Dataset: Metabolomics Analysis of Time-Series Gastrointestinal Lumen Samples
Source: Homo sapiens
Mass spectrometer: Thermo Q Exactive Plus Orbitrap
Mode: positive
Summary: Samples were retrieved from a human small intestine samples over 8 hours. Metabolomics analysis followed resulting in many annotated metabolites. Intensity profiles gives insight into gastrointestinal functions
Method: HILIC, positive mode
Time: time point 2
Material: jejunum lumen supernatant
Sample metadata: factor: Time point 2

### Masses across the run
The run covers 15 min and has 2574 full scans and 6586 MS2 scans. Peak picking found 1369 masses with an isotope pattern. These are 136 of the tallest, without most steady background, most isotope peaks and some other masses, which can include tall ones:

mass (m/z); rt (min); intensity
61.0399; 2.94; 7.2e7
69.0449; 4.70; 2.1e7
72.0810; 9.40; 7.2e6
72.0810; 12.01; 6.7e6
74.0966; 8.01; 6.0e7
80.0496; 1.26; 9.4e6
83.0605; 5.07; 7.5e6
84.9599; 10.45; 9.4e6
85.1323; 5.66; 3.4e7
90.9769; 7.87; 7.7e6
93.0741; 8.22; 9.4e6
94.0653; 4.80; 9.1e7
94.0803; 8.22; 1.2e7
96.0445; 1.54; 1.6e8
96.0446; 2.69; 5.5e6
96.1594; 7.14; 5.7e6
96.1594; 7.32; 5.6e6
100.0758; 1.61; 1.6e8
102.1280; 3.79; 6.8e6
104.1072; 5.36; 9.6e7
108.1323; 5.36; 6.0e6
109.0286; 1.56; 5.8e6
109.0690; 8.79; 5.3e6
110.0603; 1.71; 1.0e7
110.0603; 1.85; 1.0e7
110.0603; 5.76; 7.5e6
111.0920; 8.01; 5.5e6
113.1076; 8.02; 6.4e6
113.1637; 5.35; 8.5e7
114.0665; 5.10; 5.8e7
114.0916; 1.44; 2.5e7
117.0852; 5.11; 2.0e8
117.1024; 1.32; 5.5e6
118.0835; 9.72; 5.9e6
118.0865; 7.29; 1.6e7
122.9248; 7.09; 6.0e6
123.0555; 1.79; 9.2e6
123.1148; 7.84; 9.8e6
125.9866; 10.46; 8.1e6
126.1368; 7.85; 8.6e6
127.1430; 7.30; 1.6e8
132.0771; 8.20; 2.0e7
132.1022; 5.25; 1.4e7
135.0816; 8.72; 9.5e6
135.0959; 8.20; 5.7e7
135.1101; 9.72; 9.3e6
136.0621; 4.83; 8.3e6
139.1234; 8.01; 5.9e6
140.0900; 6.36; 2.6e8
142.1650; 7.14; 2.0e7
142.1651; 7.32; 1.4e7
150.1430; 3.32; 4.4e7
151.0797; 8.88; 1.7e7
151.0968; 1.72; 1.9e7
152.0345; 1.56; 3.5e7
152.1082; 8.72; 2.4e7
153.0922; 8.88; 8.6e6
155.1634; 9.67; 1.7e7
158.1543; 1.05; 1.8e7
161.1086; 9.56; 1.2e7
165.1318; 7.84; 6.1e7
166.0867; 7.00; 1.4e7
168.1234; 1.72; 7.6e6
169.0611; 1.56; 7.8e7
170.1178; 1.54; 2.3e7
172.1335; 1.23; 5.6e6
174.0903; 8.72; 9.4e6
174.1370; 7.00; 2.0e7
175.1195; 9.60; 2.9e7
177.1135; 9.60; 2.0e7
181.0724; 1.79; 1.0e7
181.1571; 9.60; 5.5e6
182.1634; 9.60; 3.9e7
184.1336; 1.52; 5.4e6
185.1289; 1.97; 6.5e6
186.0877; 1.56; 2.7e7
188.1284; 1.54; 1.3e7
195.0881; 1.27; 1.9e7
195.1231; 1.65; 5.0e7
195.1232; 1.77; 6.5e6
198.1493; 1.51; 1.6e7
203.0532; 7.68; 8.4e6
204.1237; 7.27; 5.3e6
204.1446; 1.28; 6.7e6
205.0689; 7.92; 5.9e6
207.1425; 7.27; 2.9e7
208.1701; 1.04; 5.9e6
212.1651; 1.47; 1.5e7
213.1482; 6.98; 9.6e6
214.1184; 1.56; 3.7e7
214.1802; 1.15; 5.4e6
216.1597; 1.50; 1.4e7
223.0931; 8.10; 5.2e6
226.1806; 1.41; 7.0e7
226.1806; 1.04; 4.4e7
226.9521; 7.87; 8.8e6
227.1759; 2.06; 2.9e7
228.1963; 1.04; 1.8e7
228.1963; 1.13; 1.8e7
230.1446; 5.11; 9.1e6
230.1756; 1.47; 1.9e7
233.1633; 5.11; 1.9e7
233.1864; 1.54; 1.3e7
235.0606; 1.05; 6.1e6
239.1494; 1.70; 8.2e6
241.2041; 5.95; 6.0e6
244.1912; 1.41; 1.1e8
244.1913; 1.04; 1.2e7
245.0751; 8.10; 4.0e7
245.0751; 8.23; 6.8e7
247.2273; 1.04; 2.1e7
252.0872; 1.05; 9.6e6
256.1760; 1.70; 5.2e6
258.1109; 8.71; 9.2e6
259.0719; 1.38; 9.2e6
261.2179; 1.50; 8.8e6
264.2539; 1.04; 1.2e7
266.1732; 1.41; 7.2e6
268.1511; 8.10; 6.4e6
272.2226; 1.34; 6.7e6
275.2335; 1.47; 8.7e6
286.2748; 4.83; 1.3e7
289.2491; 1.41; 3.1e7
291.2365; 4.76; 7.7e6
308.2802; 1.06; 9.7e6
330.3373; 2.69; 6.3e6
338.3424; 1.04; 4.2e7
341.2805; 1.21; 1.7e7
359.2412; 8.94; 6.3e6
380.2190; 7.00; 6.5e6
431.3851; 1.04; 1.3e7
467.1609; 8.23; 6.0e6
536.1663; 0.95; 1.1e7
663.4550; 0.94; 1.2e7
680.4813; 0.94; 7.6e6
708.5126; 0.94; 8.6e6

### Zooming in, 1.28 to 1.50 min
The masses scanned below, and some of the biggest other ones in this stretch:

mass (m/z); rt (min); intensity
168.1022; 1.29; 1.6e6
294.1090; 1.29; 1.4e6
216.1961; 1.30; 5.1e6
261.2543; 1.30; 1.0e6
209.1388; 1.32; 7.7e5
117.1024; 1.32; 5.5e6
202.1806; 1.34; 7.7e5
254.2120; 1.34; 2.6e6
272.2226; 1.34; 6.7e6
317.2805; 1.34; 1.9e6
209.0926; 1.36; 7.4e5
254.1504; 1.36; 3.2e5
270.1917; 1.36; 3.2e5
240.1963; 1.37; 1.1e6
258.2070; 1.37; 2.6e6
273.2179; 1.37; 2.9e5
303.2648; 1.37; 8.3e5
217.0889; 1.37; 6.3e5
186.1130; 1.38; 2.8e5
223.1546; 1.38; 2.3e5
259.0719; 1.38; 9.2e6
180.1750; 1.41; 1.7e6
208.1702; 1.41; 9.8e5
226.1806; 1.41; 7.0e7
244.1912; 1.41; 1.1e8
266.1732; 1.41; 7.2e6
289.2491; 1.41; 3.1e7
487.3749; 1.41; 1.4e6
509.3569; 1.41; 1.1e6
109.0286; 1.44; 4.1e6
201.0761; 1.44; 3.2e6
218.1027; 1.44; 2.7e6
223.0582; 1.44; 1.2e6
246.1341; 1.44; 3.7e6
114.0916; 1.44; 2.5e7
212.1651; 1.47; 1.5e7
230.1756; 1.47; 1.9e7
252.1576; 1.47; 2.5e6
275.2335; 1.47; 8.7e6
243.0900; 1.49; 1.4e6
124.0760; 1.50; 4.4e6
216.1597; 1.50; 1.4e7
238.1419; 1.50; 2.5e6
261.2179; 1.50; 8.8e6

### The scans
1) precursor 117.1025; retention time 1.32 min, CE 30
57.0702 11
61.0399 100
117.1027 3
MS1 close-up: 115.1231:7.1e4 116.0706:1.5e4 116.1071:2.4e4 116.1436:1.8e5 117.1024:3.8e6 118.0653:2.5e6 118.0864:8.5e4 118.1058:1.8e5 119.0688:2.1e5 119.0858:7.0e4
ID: C5H13N2O+; most likely C5H12N2O as [M+H]+. No structure assigned. Confidence 0.92.
Peak assignments:
  m/z 117.1027 C5H13N2O+ (precursor)
  m/z 57.0702 C4H9+
Ranked candidates for C5H12N2O [M+H]+:
  0.14 (1,1-Dimethylethyl)urea, CC(C)(C)NC(N)=O
  0.05 N-Butylurea, CCCCNC(N)=O
  0.04 butan-2-yl carbamimidate, CCC(C)OC(=N)N
  0.03 tert-butyl methanehydrazonate, CC(C)(C)OC=NN
  0.74 other

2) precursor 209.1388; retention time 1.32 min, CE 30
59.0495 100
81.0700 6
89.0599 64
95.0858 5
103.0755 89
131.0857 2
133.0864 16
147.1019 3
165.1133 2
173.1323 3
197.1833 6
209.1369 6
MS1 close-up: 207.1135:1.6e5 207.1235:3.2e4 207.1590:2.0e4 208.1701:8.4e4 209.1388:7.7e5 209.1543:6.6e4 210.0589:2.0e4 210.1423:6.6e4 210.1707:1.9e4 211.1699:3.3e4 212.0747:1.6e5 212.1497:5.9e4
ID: Composition C9H21O5+; not identified further. Confidence 1.00. Likely class: Organooxygen compounds.
Peak assignments:
  m/z 209.1369 C9H21O5+ (precursor)
  m/z 133.0864 C6H13O3+
  m/z 103.0755 C5H11O2+
  m/z 95.0858 C7H11+
  m/z 89.0599 C4H9O2+
  m/z 81.0700 C6H9+
  m/z 59.0495 C3H7O+

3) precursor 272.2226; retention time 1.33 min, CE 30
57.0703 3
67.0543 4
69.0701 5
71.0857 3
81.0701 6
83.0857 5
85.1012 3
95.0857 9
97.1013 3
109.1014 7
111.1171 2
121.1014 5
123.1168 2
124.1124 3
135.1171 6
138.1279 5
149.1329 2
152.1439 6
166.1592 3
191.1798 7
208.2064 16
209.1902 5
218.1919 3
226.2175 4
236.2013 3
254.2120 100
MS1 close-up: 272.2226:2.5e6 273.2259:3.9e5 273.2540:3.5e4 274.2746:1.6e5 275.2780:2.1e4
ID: C15H30NO3+; most likely C15H29NO3 as [M+H]+. No structure assigned. Confidence 0.98.
Peak assignments:
  m/z 254.2120 C15H28NO2+
  m/z 209.1902 C14H25O+
  m/z 208.2064 C14H26N+
  m/z 191.1798 C14H23+
  m/z 152.1439 C10H18N+
  m/z 138.1279 C9H16N+
  m/z 135.1171 C10H15+
  m/z 121.1014 C9H13+
  m/z 109.1014 C8H13+
  m/z 95.0857 C7H11+
  m/z 83.0857 C6H11+
  m/z 81.0701 C6H9+
  m/z 69.0701 C5H9+
Ranked candidates for C15H29NO3 [M+H]+:
  0.16 15-amino-15-oxopentadecanoic acid, NC(=O)CCCCCCCCCCCCCC(=O)O (in silico)
  0.84 other

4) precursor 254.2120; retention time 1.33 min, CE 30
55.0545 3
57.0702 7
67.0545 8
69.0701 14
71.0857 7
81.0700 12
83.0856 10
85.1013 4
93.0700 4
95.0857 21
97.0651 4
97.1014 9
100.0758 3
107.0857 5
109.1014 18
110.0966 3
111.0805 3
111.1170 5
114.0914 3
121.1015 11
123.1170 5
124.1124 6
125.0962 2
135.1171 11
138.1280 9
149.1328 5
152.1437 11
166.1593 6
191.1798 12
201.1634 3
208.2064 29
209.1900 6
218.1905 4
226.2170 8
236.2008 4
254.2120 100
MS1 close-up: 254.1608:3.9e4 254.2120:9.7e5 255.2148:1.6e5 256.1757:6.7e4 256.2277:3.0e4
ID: Comes out with scan 3, and the two masses fit one molecule, C15H29NO3, as [M+H]+ there and [M+H-H2O]+ here. The ion is then C15H28NO2+.
Peak assignments:
  m/z 254.2120 C15H28NO2+ (precursor)
  m/z 236.2008 C15H26NO+
  m/z 226.2170 C14H28NO+
  m/z 218.1905 C15H24N+
  m/z 209.1900 C14H25O+
  m/z 208.2064 C14H26N+
  m/z 201.1634 C15H21+
  m/z 191.1798 C14H23+
  m/z 166.1593 C11H20N+
  m/z 152.1437 C10H18N+
  m/z 149.1328 C11H17+
  m/z 138.1280 C9H16N+
  m/z 135.1171 C10H15+
  m/z 125.0962 C8H13O+
  m/z 124.1124 C8H14N+
  m/z 123.1170 C9H15+
  m/z 121.1015 C9H13+
  m/z 114.0914 C6H12NO+
  m/z 111.1170 C8H15+
  m/z 111.0805 C7H11O+
  m/z 110.0966 C7H12N+
  m/z 109.1014 C8H13+
  m/z 107.0857 C8H11+
  m/z 100.0758 C5H10NO+
  m/z 97.1014 C7H13+
  m/z 97.0651 C6H9O+
  m/z 95.0857 C7H11+
  m/z 93.0700 C7H9+
  m/z 85.1013 C6H13+
  m/z 83.0856 C6H11+
  m/z 81.0700 C6H9+
  m/z 71.0857 C5H11+
  m/z 69.0701 C5H9+
  m/z 67.0545 C5H7+
  m/z 57.0702 C4H9+
  m/z 55.0545 C4H7+

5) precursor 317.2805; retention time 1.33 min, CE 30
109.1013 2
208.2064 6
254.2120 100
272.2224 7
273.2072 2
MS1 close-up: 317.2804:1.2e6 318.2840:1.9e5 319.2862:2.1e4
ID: Composition C17H37N2O3+; not identified further. Confidence 0.94.
Peak assignments:
  m/z 272.2224 C15H30NO3+
  m/z 254.2120 C15H28NO2+
  m/z 208.2064 C14H26N+

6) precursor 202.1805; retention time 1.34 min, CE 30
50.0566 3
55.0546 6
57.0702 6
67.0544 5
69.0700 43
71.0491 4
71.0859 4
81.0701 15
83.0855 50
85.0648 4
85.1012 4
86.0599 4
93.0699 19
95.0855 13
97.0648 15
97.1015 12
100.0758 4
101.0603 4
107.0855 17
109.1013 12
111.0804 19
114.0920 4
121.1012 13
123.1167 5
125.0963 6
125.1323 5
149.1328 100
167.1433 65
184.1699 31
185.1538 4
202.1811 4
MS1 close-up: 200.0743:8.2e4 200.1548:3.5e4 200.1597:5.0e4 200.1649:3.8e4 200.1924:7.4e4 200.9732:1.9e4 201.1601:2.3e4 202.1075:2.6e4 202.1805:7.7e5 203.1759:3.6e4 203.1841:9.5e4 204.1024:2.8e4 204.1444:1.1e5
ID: Composition C11H24NO2+; not identified further. Confidence 1.00.
Peak assignments:
  m/z 202.1811 C11H24NO2+ (precursor)
  m/z 185.1538 C11H21O2+
  m/z 184.1699 C11H22NO+
  m/z 167.1433 C11H19O+
  m/z 149.1328 C11H17+
  m/z 125.1323 C9H17+
  m/z 125.0963 C8H13O+
  m/z 123.1167 C9H15+
  m/z 121.1012 C9H13+
  m/z 111.0804 C7H11O+
  m/z 109.1013 C8H13+
  m/z 107.0855 C8H11+
  m/z 100.0758 C5H10NO+
  m/z 97.1015 C7H13+
  m/z 97.0648 C6H9O+
  m/z 95.0855 C7H11+
  m/z 93.0699 C7H9+
  m/z 85.0648 C5H9O+
  m/z 83.0855 C6H11+
  m/z 81.0701 C6H9+
  m/z 69.0700 C5H9+
  m/z 67.0544 C5H7+
  m/z 57.0702 C4H9+
  m/z 55.0546 C4H7+

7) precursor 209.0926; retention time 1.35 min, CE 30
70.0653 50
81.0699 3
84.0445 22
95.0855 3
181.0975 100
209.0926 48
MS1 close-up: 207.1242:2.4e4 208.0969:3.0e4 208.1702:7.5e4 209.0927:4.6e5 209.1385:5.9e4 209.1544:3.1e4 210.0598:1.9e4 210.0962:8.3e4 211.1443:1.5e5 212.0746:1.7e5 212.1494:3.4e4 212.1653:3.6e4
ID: Best ion formula, uncertain: C10H13N2O3+. Confidence 0.84.
Peak assignments:
  m/z 209.0926 C10H13N2O3+ (precursor)
  m/z 181.0975 C9H13N2O2+
  m/z 84.0445 C4H6NO+
  m/z 70.0653 C4H8N+
Ranked candidates:
  0.49 Cyclo(Pro-Glu), O=C(O)CCC1NC(=O)C2CCCN2C1=O as [M+H-H2O]+
  0.14 1,7-diazatricyclo[7.3.0.03,7]dodecane-2,6,8-trione, O=C1C2CCC(=O)N2C(=O)C2CCCN12 as [M+H]+
  0.37 other

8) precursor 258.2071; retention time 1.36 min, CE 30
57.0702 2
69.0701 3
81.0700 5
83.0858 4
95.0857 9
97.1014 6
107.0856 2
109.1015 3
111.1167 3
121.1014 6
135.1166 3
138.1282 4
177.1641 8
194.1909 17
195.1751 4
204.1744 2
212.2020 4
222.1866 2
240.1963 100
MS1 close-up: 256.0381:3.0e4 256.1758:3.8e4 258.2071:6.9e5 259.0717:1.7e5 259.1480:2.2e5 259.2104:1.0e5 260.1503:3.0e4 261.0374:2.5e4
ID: C14H28NO3+; most likely C14H27NO3 as [M+H]+. No structure assigned. Confidence 0.99. Likely class: Fatty Acyls.
Peak assignments:
  m/z 240.1963 C14H26NO2+
  m/z 194.1909 C13H24N+
  m/z 177.1641 C13H21+
  m/z 138.1282 C9H16N+
  m/z 121.1014 C9H13+
  m/z 97.1014 C7H13+
  m/z 95.0857 C7H11+
  m/z 81.0700 C6H9+
Ranked candidates for C14H27NO3 [M+H]+:
  0.12 14-amino-14-oxotetradecanoic acid, NC(=O)CCCCCCCCCCCCC(=O)O (in silico)
  0.06 14-amino-7-oxotetradecanoic acid, NCCCCCCCC(=O)CCCCCC(=O)O
  0.82 other

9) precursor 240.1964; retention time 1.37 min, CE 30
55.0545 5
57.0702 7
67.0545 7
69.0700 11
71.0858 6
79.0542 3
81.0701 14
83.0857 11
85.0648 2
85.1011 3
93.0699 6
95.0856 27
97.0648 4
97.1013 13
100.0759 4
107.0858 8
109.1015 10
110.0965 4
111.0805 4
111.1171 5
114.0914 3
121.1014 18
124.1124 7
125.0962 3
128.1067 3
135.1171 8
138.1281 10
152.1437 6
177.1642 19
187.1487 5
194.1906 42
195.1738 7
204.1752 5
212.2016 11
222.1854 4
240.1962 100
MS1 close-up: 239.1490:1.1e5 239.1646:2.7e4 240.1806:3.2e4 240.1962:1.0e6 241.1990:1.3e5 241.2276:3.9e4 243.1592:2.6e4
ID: Elutes with scan 8, and together they fit one molecule, C14H27NO3, as [M+H]+ there and [M+H-H2O]+ here. That would make the ion C14H26NO2+.
Peak assignments:
  m/z 240.1962 C14H26NO2+ (precursor)
  m/z 222.1854 C14H24NO+
  m/z 212.2016 C13H26NO+
  m/z 204.1752 C14H22N+
  m/z 195.1738 C13H23O+
  m/z 194.1906 C13H24N+
  m/z 187.1487 C14H19+
  m/z 177.1642 C13H21+
  m/z 152.1437 C10H18N+
  m/z 138.1281 C9H16N+
  m/z 135.1171 C10H15+
  m/z 128.1067 C7H14NO+
  m/z 125.0962 C8H13O+
  m/z 124.1124 C8H14N+
  m/z 121.1014 C9H13+
  m/z 114.0914 C6H12NO+
  m/z 111.1171 C8H15+
  m/z 111.0805 C7H11O+
  m/z 110.0965 C7H12N+
  m/z 109.1015 C8H13+
  m/z 107.0858 C8H11+
  m/z 100.0759 C5H10NO+
  m/z 97.1013 C7H13+
  m/z 97.0648 C6H9O+
  m/z 95.0856 C7H11+
  m/z 93.0699 C7H9+
  m/z 85.1011 C6H13+
  m/z 85.0648 C5H9O+
  m/z 83.0857 C6H11+
  m/z 81.0701 C6H9+
  m/z 79.0542 C6H7+
  m/z 71.0858 C5H11+
  m/z 69.0700 C5H9+
  m/z 67.0545 C5H7+
  m/z 57.0702 C4H9+
  m/z 55.0545 C4H7+

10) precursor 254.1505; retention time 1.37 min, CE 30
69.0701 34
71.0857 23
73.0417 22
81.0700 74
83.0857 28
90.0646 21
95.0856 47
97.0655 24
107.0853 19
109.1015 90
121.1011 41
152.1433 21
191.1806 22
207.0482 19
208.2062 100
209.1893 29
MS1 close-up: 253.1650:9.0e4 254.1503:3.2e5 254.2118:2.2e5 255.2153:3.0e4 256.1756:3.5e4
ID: Best ion formula, uncertain: C12H20N3O3+. Another ion of the same compound would help confirm this. Confidence 0.53.
Peak assignments:
  m/z 152.1433 C10H18N+
  m/z 121.1011 C9H13+
  m/z 109.1015 C8H13+
  m/z 107.0853 C8H11+
  m/z 97.0655 C6H9O+
  m/z 95.0856 C7H11+
  m/z 83.0857 C6H11+
  m/z 81.0700 C6H9+
  m/z 71.0857 C5H11+
  m/z 69.0701 C5H9+

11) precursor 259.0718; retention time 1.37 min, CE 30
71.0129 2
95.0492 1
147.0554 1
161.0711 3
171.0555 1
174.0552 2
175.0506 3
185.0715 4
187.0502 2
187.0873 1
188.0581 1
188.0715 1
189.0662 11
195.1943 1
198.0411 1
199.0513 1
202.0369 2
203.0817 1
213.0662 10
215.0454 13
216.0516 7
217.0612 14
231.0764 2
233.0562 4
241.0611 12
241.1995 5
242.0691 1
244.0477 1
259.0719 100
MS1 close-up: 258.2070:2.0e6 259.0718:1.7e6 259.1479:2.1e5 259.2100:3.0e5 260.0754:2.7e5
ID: C13H11N2O4+; most likely C13H10N2O4 as [M+H]+. No structure assigned. Confidence 0.90.
Peak assignments:
  m/z 259.0719 C13H11N2O4+ (precursor)
  m/z 241.0611 C13H9N2O3+
  m/z 233.0562 C11H9N2O4+
  m/z 231.0764 C12H11N2O3+
  m/z 217.0612 C11H9N2O3+
  m/z 215.0454 C11H7N2O3+
  m/z 213.0662 C12H9N2O2+
  m/z 203.0817 C11H11N2O2+
  m/z 202.0369 C10H6N2O3+•
  m/z 199.0513 C11H7N2O2+
  m/z 189.0662 C10H9N2O2+
  m/z 188.0715 C11H10NO2+
  m/z 187.0873 C11H11N2O+
  m/z 187.0502 C10H7N2O2+
  m/z 185.0715 C11H9N2O+
  m/z 175.0506 C9H7N2O2+
  m/z 174.0552 C10H8NO2+
  m/z 171.0555 C10H7N2O+
  m/z 161.0711 C9H9N2O+
  m/z 147.0554 C8H7N2O+
  m/z 95.0492 C6H7O+
  m/z 71.0129 C3H3O2+

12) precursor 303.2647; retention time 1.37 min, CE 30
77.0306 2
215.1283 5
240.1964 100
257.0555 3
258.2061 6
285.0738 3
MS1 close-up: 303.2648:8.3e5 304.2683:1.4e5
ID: Best ion formula, uncertain: C16H35N2O3+. Another ion of the same compound would help confirm this. Confidence 0.80.
Peak assignments:
  m/z 258.2061 C14H28NO3+
  m/z 240.1964 C14H26NO2+

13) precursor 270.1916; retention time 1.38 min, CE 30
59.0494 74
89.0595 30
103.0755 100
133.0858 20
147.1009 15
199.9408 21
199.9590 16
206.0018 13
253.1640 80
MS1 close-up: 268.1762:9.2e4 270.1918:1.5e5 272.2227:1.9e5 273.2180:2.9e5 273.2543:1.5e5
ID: [M+NH4]+ of C11H24O6, probably 2,5,8,11,14-Pentaoxahexadecan-16-ol, COCCOCCOCCOCCOCCO. Confidence 0.89. Likely class: Organooxygen compounds.
Peak assignments:
  m/z 133.0858 C6H13O3+
  m/z 103.0755 C5H11O2+ (piece *CCOCCOC)
  m/z 89.0595 C4H9O2+
  m/z 59.0494 C3H7O+
Ranked candidates for C11H24O6 [M+NH4]+:
  0.89 2,5,8,11,14-Pentaoxahexadecan-16-ol, COCCOCCOCCOCCOCCO
  0.11 other

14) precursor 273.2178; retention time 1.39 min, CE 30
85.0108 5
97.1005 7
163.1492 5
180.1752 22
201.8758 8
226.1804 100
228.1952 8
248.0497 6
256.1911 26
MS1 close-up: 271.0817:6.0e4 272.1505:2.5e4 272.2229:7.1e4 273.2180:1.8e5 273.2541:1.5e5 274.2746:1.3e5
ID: Composition C14H29N2O3+; not identified further. Confidence 0.98.
Peak assignments:
  m/z 256.1911 C14H26NO3+
  m/z 226.1804 C13H24NO2+
  m/z 180.1752 C12H22N+
  m/z 163.1492 C12H19+
  m/z 97.1005 C7H13+

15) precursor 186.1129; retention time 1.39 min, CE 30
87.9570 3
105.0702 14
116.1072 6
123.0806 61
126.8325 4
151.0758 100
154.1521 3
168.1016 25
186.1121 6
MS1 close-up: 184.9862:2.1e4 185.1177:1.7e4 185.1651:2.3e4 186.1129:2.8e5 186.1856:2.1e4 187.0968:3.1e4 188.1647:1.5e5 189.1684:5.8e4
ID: Composition C9H16NO3+; not identified further. Confidence 1.00.
Peak assignments:
  m/z 186.1121 C9H16NO3+ (precursor)
  m/z 168.1016 C9H14NO2+
  m/z 151.0758 C9H11O2+
  m/z 123.0806 C8H11O+
  m/z 116.1072 C6H14NO+
  m/z 105.0702 C8H9+

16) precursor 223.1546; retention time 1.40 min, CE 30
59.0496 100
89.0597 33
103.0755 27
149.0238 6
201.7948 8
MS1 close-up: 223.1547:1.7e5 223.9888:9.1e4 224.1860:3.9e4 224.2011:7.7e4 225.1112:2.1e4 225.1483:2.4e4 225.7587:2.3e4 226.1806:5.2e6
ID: Likely Tetraglyme, COCCOCCOCCOCCOC or a close isomer (C10H22O5, [M+H]+). Confidence 0.72. Likely class: Organooxygen compounds.
Peak assignments:
  m/z 103.0755 C5H11O2+
  m/z 89.0597 C4H9O2+
  m/z 59.0496 C3H7O+
Ranked candidates for C10H22O5 [M+H]+:
  0.39 Tetraglyme, COCCOCCOCCOCCOC
  0.04 CC(O)COC(C)COCCOCCO (in silico)
  0.57 other

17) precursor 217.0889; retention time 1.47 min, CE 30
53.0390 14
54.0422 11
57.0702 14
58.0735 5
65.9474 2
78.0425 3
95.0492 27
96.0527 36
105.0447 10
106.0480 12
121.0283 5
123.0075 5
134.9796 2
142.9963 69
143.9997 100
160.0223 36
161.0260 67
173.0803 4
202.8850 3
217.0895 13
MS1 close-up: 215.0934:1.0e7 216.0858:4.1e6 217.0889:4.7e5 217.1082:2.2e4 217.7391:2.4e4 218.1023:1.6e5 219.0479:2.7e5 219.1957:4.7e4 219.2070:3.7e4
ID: Probably not a sample metabolite as such: magnesium adduct ion, MgC4H16N3O4Na+. Confidence 0.55.

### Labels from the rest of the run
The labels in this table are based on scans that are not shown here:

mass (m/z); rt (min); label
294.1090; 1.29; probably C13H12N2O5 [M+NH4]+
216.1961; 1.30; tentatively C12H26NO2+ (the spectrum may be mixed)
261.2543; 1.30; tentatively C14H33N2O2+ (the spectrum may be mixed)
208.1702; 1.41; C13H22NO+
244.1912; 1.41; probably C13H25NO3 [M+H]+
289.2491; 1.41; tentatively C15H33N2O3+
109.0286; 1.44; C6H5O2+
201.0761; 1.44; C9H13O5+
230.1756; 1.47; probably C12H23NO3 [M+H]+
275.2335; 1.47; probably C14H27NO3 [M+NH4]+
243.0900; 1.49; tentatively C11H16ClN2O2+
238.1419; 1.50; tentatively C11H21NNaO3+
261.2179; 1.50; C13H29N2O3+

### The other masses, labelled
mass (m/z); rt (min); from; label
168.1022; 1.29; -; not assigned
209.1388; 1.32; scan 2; C9H21O5+
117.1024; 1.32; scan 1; probably C5H12N2O [M+H]+
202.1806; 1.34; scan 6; C11H24NO2+
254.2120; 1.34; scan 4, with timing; probably [M+H-H2O]+ of the molecule that gives 272.2226 (C15H29NO3)
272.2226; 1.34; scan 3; probably C15H29NO3 [M+H]+
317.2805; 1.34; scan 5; C17H37N2O3+
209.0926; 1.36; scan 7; tentatively C10H13N2O3+
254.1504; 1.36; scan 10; tentatively C12H20N3O3+
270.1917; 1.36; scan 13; likely 2,5,8,11,14-Pentaoxahexadecan-16-ol, C11H24O6 [M+NH4]+, usually a lab contaminant
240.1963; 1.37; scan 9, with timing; probably [M+H-H2O]+ of the molecule that gives 258.2070 (C14H27NO3)
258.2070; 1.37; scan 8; probably C14H27NO3 [M+H]+
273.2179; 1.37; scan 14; C14H29N2O3+
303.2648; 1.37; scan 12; tentatively C16H35N2O3+
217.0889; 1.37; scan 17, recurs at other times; probably a magnesium adduct ion (perhaps background, or a peak's tail)
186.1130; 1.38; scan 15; C9H16NO3+
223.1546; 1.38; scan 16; likely Tetraglyme or an isomer, C10H22O5 [M+H]+, usually a lab contaminant
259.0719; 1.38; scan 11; probably C13H10N2O4 [M+H]+
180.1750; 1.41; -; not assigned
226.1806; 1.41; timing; probably [M+H-H2O]+ of the molecule that gives 244.1912 (C13H25NO3)
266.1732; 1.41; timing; probably [M+Na]+ of the molecule that gives 244.1912 (C13H25NO3)
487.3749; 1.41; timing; probably [2M+H]+ of the molecule that gives 244.1912 (C13H25NO3)
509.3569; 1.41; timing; probably [2M+Na]+ of the molecule that gives 244.1912 (C13H25NO3)
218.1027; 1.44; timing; probably [M+NH4]+ of the molecule that gives 201.0761 (C9H12O5)
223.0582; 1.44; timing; probably [M+Na]+ of the molecule that gives 201.0761 (C9H12O5)
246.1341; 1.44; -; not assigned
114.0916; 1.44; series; probably a PEG-type polymer or detergent, one of a series with steps of C2H4O
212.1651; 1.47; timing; probably [M+H-H2O]+ of the molecule that gives 230.1756 (C12H23NO3)
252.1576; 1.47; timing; probably [M+Na]+ of the molecule that gives 230.1756 (C12H23NO3)
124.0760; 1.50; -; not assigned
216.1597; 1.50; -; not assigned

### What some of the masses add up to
- At 1.34 min, 2 masses probably come from one molecule, C15H29NO3: 272.2226 [M+H]+ and 254.2120 [M+H-H2O]+.
- At 1.37 min, 2 masses probably come from one molecule, C14H27NO3: 258.2070 [M+H]+ and 240.1963 [M+H-H2O]+.
- At 1.41 min, 5 masses probably come from one molecule, C13H25NO3: 244.1912 [M+H]+, 266.1732 [M+Na]+, 226.1806 [M+H-H2O]+, 487.3749 [2M+H]+ and 509.3569 [2M+Na]+.
- At 1.44 min, 3 masses probably come from one molecule, C9H12O5: 201.0761 [M+H]+, 223.0582 [M+Na]+ and 218.1027 [M+NH4]+.
- At 1.47 min, 3 masses probably come from one molecule, C12H23NO3: 230.1756 [M+H]+, 252.1576 [M+Na]+ and 212.1651 [M+H-H2O]+.